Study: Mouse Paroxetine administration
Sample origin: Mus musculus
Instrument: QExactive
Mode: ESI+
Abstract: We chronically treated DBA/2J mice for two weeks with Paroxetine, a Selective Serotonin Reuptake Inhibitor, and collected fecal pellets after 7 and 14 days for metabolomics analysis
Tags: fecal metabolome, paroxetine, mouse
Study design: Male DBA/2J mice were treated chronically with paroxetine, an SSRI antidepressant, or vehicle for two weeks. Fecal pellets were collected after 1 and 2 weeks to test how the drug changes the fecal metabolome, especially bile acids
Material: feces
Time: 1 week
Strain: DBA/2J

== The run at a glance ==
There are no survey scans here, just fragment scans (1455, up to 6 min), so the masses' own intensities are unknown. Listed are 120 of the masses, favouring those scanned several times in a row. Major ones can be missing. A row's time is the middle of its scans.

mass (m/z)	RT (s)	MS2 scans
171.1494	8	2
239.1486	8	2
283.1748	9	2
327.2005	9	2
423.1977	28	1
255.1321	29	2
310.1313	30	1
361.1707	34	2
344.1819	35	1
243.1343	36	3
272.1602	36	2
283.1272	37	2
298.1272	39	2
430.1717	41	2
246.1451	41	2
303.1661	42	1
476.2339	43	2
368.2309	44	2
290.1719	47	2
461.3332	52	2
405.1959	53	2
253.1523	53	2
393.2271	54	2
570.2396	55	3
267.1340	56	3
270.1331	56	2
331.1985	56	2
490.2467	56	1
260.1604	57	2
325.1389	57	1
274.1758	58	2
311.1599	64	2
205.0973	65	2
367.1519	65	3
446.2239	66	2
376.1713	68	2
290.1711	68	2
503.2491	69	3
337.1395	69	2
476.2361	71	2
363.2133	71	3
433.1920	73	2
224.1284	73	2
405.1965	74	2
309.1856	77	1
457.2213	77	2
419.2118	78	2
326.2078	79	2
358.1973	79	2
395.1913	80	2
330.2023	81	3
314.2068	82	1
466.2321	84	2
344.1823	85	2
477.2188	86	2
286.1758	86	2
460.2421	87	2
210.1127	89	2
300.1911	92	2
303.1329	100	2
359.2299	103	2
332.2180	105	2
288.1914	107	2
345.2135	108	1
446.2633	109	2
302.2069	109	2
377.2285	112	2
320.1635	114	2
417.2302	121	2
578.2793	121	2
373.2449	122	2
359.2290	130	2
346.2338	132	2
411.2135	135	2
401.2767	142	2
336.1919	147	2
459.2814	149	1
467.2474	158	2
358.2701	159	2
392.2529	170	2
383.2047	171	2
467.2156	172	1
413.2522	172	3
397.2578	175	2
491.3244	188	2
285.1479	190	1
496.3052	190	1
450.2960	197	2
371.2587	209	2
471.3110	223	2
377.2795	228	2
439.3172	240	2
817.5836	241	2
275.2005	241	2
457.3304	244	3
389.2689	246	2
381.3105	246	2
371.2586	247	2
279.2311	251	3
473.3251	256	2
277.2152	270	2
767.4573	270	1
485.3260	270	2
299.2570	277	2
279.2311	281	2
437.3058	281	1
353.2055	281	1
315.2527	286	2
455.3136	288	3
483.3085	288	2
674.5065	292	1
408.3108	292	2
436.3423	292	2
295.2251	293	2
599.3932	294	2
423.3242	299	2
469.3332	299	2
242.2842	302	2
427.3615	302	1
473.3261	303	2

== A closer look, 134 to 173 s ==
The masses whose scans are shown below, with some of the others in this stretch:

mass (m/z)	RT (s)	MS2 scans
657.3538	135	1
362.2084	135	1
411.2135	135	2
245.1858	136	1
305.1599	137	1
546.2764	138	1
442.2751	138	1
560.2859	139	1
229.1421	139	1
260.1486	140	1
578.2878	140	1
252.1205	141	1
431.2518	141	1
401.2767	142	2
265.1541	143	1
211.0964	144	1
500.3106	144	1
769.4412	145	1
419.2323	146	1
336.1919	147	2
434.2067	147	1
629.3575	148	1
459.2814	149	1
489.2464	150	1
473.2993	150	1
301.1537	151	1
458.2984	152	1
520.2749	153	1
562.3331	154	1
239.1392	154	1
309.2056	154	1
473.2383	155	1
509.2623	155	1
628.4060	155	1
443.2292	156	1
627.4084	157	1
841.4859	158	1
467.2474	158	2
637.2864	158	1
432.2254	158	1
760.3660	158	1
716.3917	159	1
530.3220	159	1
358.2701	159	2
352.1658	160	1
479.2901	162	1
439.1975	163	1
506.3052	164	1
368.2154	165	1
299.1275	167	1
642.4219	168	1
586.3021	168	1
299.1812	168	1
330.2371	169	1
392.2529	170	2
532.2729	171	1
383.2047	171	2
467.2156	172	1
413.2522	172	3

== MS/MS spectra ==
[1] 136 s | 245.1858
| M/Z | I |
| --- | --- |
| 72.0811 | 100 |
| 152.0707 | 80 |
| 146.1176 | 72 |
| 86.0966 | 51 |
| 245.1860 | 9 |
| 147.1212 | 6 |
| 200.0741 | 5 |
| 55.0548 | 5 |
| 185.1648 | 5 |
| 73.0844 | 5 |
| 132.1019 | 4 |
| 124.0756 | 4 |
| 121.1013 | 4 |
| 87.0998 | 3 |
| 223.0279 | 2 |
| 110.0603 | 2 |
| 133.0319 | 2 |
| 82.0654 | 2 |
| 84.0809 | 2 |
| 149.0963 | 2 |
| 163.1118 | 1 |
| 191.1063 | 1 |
Ion C12H25N2O3+, likely [M+H]+ of C12H24N2O3; structure open. Class: Carboxylic acids and derivatives.
Fragment ions:
245.1860: C12H25N2O3+ (precursor)
185.1648: C10H21N2O+
146.1176: C7H16NO2+
132.1019: C6H14NO2+
124.0756: C7H10NO+
86.0966: C5H12N+
72.0811: C4H10N+
55.0548: C4H7+

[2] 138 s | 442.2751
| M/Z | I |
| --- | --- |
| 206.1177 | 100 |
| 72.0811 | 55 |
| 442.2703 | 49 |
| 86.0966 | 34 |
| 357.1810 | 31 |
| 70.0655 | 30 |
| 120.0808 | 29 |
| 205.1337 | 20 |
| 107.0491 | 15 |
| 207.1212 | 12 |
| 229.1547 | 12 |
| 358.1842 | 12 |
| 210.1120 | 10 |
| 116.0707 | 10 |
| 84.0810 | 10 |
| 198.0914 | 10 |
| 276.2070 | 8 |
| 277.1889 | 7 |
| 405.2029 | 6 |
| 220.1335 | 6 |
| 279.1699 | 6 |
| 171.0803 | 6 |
Low-mass fragments fit 116.0707 C5H10NO2+, 86.0966 C5H12N+, 84.0810 C5H10N+, 72.0811 C4H10N+, 70.0655 C4H8N+. Possible markers: 86.0966 (leucine or isoleucine immonium), 70.0655 (proline immonium). No formula scored well. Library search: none.

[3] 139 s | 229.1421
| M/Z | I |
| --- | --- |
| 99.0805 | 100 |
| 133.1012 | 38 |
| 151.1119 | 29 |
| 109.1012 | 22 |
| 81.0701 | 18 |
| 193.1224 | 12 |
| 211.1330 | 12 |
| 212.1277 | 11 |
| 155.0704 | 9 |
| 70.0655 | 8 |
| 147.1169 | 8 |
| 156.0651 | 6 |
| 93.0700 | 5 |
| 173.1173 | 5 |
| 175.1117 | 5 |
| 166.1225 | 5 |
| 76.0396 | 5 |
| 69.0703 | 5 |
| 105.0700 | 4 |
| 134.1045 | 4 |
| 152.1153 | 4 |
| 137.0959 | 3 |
Ion C12H21O4+, likely [M+H]+ of C12H20O4; structure open.
Fragment ions:
211.1330: C12H19O3+
193.1224: C12H17O2+
175.1117: C12H15O+
173.1173: C9H17O3+
155.0704: C8H11O3+
151.1119: C10H15O+
147.1169: C11H15+
133.1012: C10H13+
109.1012: C8H13+
105.0700: C8H9+
99.0805: C6H11O+
93.0700: C7H9+
81.0701: C6H9+
69.0703: C5H9+

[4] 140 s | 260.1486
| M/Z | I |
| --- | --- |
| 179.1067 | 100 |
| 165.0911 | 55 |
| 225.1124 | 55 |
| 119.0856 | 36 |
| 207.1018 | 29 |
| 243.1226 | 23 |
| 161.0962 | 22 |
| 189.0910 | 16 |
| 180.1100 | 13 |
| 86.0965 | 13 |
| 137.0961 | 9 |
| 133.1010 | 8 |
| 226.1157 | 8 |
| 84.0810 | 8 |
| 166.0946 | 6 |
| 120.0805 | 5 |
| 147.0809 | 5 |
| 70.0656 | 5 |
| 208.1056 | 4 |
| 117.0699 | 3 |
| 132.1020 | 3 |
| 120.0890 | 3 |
Composition C12H22NO5+; not identified further.
Fragment ions:
243.1226: C12H19O5+
225.1124: C12H17O4+
207.1018: C12H15O3+
189.0910: C12H13O2+
179.1067: C11H15O2+
165.0911: C10H13O2+
161.0962: C11H13O+
147.0809: C10H11O+
137.0961: C9H13O+
133.1010: C10H13+
119.0856: C9H11+

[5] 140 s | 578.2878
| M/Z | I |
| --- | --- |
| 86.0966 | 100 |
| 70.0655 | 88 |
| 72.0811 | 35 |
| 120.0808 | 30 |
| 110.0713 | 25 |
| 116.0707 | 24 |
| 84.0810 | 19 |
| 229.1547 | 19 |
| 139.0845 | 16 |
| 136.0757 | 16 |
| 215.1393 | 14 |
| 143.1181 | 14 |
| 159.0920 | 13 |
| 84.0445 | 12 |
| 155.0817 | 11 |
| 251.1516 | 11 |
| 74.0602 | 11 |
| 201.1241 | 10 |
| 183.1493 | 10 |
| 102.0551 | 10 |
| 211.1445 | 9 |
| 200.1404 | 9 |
Low-mass fragments fit 159.0920 C10H11N2+, 116.0707 C5H10NO2+, 102.0551 C4H8NO2+, 86.0966 C5H12N+, 84.0810 C5H10N+, 84.0445 C4H6NO+, 74.0602 C3H8NO+, 72.0811 C4H10N+, 70.0655 C4H8N+. Possible markers: 86.0966 (leucine or isoleucine immonium), 84.0810 (lysine or pipecolate immonium), 70.0655 (proline immonium). No formula scored well. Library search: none.

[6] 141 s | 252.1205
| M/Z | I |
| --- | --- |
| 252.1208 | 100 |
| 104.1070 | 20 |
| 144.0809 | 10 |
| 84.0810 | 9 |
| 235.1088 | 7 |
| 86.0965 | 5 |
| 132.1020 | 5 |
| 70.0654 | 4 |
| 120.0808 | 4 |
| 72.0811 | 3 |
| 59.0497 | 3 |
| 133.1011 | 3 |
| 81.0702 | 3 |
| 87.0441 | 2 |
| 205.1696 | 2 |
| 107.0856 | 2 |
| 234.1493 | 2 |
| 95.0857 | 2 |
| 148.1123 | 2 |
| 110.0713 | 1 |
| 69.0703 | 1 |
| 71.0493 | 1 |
Tentative composition C11H19NNaO4+. Class: Carboxylic acids and derivatives. This ion alone may not settle the call.
Fragment ions:
252.1208: C11H19NNaO4+ (precursor)
148.1123: C10H14N+
144.0809: C10H10N+
133.1011: C10H13+
132.1020: C6H14NO2+
107.0856: C8H11+
104.1070: C5H14NO+
95.0857: C7H11+
87.0441: C4H7O2+
86.0965: C5H12N+
84.0810: C5H10N+
81.0702: C6H9+
72.0811: C4H10N+
71.0493: C4H7O+
70.0654: C4H8N+
69.0703: C5H9+
59.0497: C3H7O+

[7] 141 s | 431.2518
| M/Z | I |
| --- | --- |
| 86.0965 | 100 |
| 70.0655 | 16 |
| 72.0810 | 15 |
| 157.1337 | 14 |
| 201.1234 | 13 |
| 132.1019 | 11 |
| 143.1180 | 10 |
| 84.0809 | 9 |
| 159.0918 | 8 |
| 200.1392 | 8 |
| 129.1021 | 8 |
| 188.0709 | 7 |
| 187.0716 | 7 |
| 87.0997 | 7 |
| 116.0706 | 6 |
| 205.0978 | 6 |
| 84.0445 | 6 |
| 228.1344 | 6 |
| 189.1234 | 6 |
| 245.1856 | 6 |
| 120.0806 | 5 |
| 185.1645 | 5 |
Ion C19H35N4O7+, likely [M+H]+ of C19H34N4O7; structure open.
Fragment ions:
245.1856: C12H25N2O3+
228.1344: C10H18N3O3+
205.0978: C11H13N2O2+
201.1234: C9H17N2O3+
200.1392: C9H18N3O2+
189.1234: C8H17N2O3+
188.0709: C11H10NO2+
187.0716: C7H11N2O4+
185.1645: C10H21N2O+
159.0918: C10H11N2+
157.1337: C8H17N2O+
143.1180: C7H15N2O+
132.1019: C6H14NO2+
129.1021: C6H13N2O+
116.0706: C5H10NO2+
86.0965: C5H12N+
84.0809: C5H10N+
84.0445: C4H6NO+
72.0810: C4H10N+
70.0655: C4H8N+

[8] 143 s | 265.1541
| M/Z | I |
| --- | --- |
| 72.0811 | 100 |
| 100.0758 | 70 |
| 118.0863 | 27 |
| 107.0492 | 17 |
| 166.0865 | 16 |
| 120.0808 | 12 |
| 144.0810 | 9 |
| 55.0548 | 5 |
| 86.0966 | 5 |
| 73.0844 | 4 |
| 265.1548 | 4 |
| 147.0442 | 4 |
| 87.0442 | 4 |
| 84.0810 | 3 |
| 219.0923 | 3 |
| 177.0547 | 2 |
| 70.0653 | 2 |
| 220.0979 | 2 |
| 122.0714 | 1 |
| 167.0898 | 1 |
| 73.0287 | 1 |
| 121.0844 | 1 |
Ion C14H21N2O3+, likely [M+H]+ of C14H20N2O3; structure open. Class: Carboxylic acids and derivatives.
Possible structures for C14H20N2O3 [M+H]+ (probability):
Valylphenylalanine, CC(C)C(N)C(=O)NC(Cc1ccccc1)C(=O)O (0.39)
not listed (0.61)
Fragment ions:
265.1548: C14H21N2O3+ (precursor)
166.0865: C9H12NO2+
144.0810: C10H10N+
118.0863: C5H12NO2+
107.0492: C7H7O+
100.0758: C5H10NO+
86.0966: C5H12N+
72.0811: C4H10N+
55.0548: C4H7+

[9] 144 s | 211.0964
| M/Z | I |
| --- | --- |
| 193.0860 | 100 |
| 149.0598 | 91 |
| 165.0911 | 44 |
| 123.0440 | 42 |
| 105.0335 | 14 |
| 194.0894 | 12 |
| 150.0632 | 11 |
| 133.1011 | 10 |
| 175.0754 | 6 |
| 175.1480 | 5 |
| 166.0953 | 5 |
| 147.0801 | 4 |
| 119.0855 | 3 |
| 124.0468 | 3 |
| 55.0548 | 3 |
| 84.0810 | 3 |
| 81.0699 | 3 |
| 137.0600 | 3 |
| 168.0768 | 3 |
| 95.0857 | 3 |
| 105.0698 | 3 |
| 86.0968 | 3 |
Ion C11H15O4+, likely [M+H]+ of C11H14O4; structure open.
Possible structures for C11H14O4 [M+H]+ (probability):
O=C(O)CCCCc1cc(O)cc(O)c1 (0.42)
5-34DiHydroxyPhenylValeric acid, O=C(O)CCCCc1ccc(O)c(O)c1 (0.08)
not listed (0.50)
Fragment ions:
193.0860: C11H13O3+
175.0754: C11H11O2+
165.0911: C10H13O2+
149.0598: C9H9O2+
133.1011: C10H13+
123.0440: C7H7O2+
105.0335: C7H5O+

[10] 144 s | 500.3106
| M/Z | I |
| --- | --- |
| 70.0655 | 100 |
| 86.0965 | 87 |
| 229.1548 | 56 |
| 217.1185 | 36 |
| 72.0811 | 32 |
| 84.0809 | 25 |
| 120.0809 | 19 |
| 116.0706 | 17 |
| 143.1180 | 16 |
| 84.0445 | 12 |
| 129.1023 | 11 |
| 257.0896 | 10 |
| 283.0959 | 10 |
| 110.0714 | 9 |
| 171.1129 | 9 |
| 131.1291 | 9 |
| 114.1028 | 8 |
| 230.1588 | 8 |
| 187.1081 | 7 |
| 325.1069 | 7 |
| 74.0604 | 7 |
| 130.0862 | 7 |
Ion C23H42N5O7+, likely [M+H]+ of C23H41N5O7; structure open.
Fragment ions:
229.1548: C11H21N2O3+
217.1185: C9H17N2O4+
187.1081: C8H15N2O3+
171.1129: C8H15N2O2+
143.1180: C7H15N2O+
131.1291: C5H15N4+
130.0862: C6H12NO2+
129.1023: C6H13N2O+
116.0706: C5H10NO2+
114.1028: C5H12N3+
110.0714: C5H8N3+
86.0965: C5H12N+
84.0809: C5H10N+
84.0445: C4H6NO+
74.0604: C3H8NO+
72.0811: C4H10N+
70.0655: C4H8N+

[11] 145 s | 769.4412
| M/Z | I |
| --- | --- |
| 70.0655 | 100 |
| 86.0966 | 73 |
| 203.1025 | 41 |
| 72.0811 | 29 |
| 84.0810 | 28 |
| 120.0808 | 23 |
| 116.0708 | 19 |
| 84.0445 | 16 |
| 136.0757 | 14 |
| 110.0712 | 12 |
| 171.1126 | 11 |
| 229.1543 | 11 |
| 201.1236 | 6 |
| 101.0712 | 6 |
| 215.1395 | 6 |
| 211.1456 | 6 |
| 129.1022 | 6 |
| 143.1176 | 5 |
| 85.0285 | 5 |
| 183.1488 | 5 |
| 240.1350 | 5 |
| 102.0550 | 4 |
Ion C35H61N8O11+, likely [M+H]+ of C35H60N8O11; structure open. This scan alone may not settle the call.
Fragment ions:
240.1350: C11H18N3O3+
229.1543: C11H21N2O3+
215.1395: C10H19N2O3+
203.1025: C8H15N2O4+
201.1236: C9H17N2O3+
183.1488: C10H19N2O+
171.1126: C8H15N2O2+
143.1176: C7H15N2O+
136.0757: C8H10NO+
129.1022: C6H13N2O+
116.0708: C5H10NO2+
110.0712: C5H8N3+
102.0550: C4H8NO2+
101.0712: C4H9N2O+
86.0966: C5H12N+
85.0285: C4H5O2+
84.0810: C5H10N+
84.0445: C4H6NO+
72.0811: C4H10N+
70.0655: C4H8N+

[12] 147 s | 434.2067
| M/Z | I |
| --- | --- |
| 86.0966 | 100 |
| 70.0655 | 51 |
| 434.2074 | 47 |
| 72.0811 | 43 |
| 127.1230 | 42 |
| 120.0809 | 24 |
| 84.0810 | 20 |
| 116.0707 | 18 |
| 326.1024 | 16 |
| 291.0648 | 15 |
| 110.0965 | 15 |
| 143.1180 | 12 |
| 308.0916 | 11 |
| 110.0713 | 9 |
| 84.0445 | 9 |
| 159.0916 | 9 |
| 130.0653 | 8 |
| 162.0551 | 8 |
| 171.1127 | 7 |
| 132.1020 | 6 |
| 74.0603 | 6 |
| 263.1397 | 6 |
Low-mass fragments fit 159.0916 C10H11N2+, 130.0653 C9H8N+, 127.1230 C7H15N2+, 116.0707 C5H10NO2+, 110.0965 C7H12N+, 86.0966 C5H12N+, 84.0810 C5H10N+, 84.0445 C4H6NO+, 74.0603 C3H8NO+, 72.0811 C4H10N+, 70.0655 C4H8N+. Possible markers: 86.0966 (leucine or isoleucine immonium), 84.0810 (lysine or pipecolate immonium), 70.0655 (proline immonium). Tentative formulas, best first: C25H28N3O4+ 0.18. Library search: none.

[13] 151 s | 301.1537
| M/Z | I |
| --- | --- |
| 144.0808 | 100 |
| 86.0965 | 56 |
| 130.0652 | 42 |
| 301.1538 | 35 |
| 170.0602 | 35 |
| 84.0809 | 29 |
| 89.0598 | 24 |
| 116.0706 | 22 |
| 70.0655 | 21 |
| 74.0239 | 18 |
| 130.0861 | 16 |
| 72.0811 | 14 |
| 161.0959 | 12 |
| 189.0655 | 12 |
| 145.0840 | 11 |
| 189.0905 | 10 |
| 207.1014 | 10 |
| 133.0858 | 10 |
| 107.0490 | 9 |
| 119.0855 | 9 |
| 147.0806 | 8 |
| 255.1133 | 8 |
Composition C17H21N2O3+; not identified further.
Fragment ions:
301.1538: C17H21N2O3+ (precursor)
255.1133: C15H15N2O2+
207.1014: C12H15O3+
189.0905: C12H13O2+
189.0655: C10H9N2O2+
170.0602: C11H8NO+
161.0959: C11H13O+
147.0806: C10H11O+
144.0808: C10H10N+
130.0861: C6H12NO2+
130.0652: C9H8N+
119.0855: C9H11+
116.0706: C5H10NO2+
107.0490: C7H7O+
86.0965: C5H12N+
84.0809: C5H10N+
74.0239: C2H4NO2+
72.0811: C4H10N+
70.0655: C4H8N+

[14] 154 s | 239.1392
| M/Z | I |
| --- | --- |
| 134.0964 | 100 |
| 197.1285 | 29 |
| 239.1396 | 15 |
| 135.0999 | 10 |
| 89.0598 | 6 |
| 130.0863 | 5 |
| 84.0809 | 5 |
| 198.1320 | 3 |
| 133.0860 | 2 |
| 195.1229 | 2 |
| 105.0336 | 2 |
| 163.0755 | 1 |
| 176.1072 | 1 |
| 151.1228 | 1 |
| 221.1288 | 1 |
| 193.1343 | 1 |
Ion C12H19N2O3+, likely [M+H]+ of C12H18N2O3; structure open. Class: Carboxylic acids and derivatives.
Possible structures for C12H18N2O3 [M+H]+ (probability):
CC(=O)NC(CCCCn1cccc1)C(=O)O (in silico) (0.13)
CC(=O)c1cccn1CCCCC(N)C(=O)O (in silico) (0.06)
not listed (0.81)
Fragment ions:
239.1396: C12H19N2O3+ (precursor)
197.1285: C10H17N2O2+
134.0964: C9H12N+
130.0863: C6H12NO2+
84.0809: C5H10N+

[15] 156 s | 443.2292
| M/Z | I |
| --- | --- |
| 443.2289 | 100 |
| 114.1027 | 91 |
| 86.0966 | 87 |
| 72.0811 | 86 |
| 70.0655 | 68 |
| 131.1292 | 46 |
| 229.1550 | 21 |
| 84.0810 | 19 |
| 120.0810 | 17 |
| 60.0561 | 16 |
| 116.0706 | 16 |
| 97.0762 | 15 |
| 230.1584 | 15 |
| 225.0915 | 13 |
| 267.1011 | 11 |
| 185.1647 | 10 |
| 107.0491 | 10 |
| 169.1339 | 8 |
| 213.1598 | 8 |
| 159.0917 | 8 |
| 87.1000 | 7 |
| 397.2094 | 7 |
Tentative formulas, best first: C23H31N4O5+ 0.78. The first would be C23H30N4O5 as [M+H]+. Under C23H31N4O5+: assigned ions: 267.1011 C17H15O3+, 229.1550 C11H21N2O3+, 225.0915 C15H13O2+, 213.1598 C11H21N2O2+, 185.1647 C10H21N2O+, 169.1339 C9H17N2O+, 159.0917 C10H11N2+, 131.1292 C5H15N4+, 116.0706 C5H10NO2+, 114.1027 C5H12N3+, 107.0491 C7H7O+, 97.0762 C5H9N2+, 86.0966 C5H12N+, 84.0810 C5H10N+, 72.0811 C4H10N+, 70.0655 C4H8N+. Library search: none.

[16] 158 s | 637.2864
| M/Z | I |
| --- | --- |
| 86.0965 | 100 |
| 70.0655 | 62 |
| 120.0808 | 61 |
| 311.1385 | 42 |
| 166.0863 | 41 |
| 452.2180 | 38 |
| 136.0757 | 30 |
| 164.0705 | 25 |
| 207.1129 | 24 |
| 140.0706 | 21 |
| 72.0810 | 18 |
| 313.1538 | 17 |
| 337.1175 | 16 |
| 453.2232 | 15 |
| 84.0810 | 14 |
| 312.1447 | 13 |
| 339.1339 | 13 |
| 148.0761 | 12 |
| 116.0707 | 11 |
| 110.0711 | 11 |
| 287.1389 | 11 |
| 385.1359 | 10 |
Ion C33H41N4O9+, likely [M+H]+ of C33H40N4O9; structure open. Class: Tetrapyrroles and derivatives.
Fragment ions:
452.2180: C25H30N3O5+
385.1359: C15H21N4O8+
339.1339: C19H19N2O4+
337.1175: C19H17N2O4+
313.1538: C18H21N2O3+
311.1385: C18H19N2O3+
287.1389: C16H19N2O3+
207.1129: C11H15N2O2+
166.0863: C9H12NO2+
164.0705: C9H10NO2+
148.0761: C9H10NO+
140.0706: C7H10NO2+
136.0757: C8H10NO+
116.0707: C5H10NO2+
110.0711: C5H8N3+
86.0965: C5H12N+
84.0810: C5H10N+
72.0810: C4H10N+
70.0655: C4H8N+

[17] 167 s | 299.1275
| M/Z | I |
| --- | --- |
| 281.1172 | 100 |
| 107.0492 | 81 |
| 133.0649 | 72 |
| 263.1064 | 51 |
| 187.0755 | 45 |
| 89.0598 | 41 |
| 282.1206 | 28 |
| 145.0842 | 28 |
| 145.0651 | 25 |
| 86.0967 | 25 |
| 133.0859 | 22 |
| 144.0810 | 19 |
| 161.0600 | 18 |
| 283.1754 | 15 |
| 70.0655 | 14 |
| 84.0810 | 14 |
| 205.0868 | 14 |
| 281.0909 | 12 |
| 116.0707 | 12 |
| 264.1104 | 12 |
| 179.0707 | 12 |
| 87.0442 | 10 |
Losses from the precursor: H2O to 281.1172, 2 H2O to 263.1064. Low-mass fragments fit 144.0810 C10H10N+, 116.0707 C5H10NO2+, 89.0598 C4H9O2+, 87.0442 C4H7O2+, 86.0967 C5H12N+, 84.0810 C5H10N+, 70.0655 C4H8N+. Possible markers: 89.0598 (polyethylene glycol unit), 86.0967 (leucine or isoleucine immonium). No formula scored well. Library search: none.

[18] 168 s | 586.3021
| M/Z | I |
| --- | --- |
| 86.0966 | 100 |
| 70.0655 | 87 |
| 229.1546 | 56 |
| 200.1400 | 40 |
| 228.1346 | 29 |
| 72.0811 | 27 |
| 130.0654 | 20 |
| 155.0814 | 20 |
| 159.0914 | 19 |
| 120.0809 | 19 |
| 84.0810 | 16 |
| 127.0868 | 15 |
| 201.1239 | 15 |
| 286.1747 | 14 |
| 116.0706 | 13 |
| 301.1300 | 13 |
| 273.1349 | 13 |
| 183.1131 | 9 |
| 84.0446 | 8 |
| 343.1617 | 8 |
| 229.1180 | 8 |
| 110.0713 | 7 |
Ion C28H40N7O7+, likely [M+H]+ of C28H39N7O7; structure open. Class: Polypeptides.
Fragment ions:
343.1617: C14H23N4O6+
229.1546: C11H21N2O3+
229.1180: C10H17N2O4+
228.1346: C10H18N3O3+
201.1239: C9H17N2O3+
200.1400: C9H18N3O2+
183.1131: C9H15N2O2+
159.0914: C10H11N2+
155.0814: C7H11N2O2+
130.0654: C9H8N+
127.0868: C6H11N2O+
116.0706: C5H10NO2+
110.0713: C5H8N3+
86.0966: C5H12N+
84.0810: C5H10N+
84.0446: C4H6NO+
72.0811: C4H10N+
70.0655: C4H8N+

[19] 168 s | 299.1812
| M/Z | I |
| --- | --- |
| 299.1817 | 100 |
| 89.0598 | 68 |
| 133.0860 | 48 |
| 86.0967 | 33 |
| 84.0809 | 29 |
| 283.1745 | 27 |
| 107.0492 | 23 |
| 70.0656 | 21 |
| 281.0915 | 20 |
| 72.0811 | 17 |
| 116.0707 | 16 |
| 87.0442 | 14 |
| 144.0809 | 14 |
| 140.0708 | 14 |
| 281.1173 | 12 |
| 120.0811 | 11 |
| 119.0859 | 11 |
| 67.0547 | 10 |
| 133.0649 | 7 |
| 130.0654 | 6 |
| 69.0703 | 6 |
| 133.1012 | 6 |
Low-mass fragments fit 133.1012 C10H13+, 119.0859 C9H11+, 89.0598 C4H9O2+, 87.0442 C4H7O2+, 86.0967 C5H12N+, 84.0809 C5H10N+, 72.0811 C4H10N+, 70.0656 C4H8N+, 69.0703 C5H9+, 67.0547 C5H7+. Possible markers: 89.0598 (polyethylene glycol unit), 86.0967 (leucine or isoleucine immonium), 84.0809 (lysine or pipecolate immonium). No formula scored well. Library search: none.

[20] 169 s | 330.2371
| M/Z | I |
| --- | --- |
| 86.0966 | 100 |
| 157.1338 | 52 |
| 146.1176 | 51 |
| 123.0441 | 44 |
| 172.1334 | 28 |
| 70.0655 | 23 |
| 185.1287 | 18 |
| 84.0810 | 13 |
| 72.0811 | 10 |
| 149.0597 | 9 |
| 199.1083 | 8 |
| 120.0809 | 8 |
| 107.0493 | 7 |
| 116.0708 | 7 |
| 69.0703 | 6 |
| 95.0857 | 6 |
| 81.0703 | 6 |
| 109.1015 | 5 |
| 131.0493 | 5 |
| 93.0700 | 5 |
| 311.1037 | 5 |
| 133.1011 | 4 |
Ion C16H32N3O4+, likely [M+H]+ of C16H31N3O4; structure open. Class: Polypeptides.
Fragment ions:
199.1083: C9H15N2O3+
185.1287: C9H17N2O2+
172.1334: C9H18NO2+
157.1338: C8H17N2O+
149.0597: C9H9O2+
146.1176: C7H16NO2+
133.1011: C10H13+
131.0493: C9H7O+
123.0441: C7H7O2+
116.0708: C5H10NO2+
109.1015: C8H13+
107.0493: C7H7O+
95.0857: C7H11+
93.0700: C7H9+
86.0966: C5H12N+
84.0810: C5H10N+
81.0703: C6H9+
72.0811: C4H10N+
70.0655: C4H8N+
69.0703: C5H9+

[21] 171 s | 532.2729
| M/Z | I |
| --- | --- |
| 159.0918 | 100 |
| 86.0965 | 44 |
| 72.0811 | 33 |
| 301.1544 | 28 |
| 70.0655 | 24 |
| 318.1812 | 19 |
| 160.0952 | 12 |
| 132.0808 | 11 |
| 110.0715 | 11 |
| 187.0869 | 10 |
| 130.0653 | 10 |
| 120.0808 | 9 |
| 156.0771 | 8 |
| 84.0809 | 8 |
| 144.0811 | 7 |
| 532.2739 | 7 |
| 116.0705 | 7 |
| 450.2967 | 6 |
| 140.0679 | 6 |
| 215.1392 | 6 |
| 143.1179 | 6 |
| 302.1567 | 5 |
Ion C26H38N5O7+, likely [M+H]+ of C26H37N5O7; structure open. Class: Polypeptides.
Possible structures for C26H37N5O7 [M+H]+ (probability):
CCC(C)C(NC(=O)C(Cc1c[nH]c2ccccc12)NC(=O)C(CC(=O)O)NC(=O)C(N)C(C)C)C(=O)O (in silico) (0.08)
CC(C)CC(NC(=O)C(Cc1c[nH]c2ccccc12)NC(=O)C(CC(=O)O)NC(=O)C(N)C(C)C)C(=O)O (in silico) (0.04)
not listed (0.88)
Fragment ions:
532.2739: C26H38N5O7+ (precursor)
318.1812: C17H24N3O3+
301.1544: C17H21N2O3+
215.1392: C10H19N2O3+
187.0869: C11H11N2O+
159.0918: C10H11N2+
156.0771: C6H10N3O2+
144.0811: C10H10N+
143.1179: C7H15N2O+
132.0808: C9H10N+
130.0653: C9H8N+
116.0705: C5H10NO2+
110.0715: C5H8N3+
86.0965: C5H12N+
84.0809: C5H10N+
72.0811: C4H10N+
70.0655: C4H8N+

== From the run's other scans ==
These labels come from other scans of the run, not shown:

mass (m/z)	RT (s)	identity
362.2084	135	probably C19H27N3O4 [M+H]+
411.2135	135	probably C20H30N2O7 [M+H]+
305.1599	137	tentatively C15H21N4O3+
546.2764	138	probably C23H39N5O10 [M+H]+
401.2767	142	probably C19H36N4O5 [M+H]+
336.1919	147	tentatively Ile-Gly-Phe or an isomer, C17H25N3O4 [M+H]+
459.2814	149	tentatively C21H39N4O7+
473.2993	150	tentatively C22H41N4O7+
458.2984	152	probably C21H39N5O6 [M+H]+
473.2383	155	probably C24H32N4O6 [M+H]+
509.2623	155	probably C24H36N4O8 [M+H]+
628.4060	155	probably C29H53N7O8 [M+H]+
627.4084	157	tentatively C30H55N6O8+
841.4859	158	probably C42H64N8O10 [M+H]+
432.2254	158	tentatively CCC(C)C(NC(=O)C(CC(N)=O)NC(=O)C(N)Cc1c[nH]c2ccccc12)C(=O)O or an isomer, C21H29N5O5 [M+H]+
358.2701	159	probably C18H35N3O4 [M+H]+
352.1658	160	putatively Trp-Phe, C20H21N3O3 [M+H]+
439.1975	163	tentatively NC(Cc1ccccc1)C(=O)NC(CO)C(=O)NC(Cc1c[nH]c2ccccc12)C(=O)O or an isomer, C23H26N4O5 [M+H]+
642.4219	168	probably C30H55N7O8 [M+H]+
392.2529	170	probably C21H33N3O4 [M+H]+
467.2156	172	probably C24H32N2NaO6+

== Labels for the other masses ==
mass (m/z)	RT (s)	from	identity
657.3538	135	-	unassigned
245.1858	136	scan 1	probably C12H24N2O3 [M+H]+
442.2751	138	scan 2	unassigned
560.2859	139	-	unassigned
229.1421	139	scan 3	probably C12H20O4 [M+H]+
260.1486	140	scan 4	C12H22NO5+
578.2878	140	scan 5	unassigned
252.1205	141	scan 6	tentatively C11H19NNaO4+
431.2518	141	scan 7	probably C19H34N4O7 [M+H]+
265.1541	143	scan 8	probably C14H20N2O3 [M+H]+
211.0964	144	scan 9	probably C11H14O4 [M+H]+
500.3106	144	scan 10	probably C23H41N5O7 [M+H]+
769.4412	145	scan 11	probably C35H60N8O11 [M+H]+
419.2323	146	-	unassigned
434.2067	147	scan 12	unassigned
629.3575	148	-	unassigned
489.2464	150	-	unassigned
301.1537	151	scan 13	C17H21N2O3+
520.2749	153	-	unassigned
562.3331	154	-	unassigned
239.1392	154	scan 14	probably C12H18N2O3 [M+H]+
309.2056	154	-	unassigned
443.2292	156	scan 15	unassigned
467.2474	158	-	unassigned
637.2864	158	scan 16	probably C33H40N4O9 [M+H]+
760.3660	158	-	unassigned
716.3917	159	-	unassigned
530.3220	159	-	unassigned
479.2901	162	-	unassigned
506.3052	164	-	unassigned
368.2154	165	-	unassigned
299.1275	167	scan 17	unassigned
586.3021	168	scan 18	probably C28H39N7O7 [M+H]+
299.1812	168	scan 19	unassigned
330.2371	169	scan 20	probably C16H31N3O4 [M+H]+
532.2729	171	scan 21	probably C26H37N5O7 [M+H]+
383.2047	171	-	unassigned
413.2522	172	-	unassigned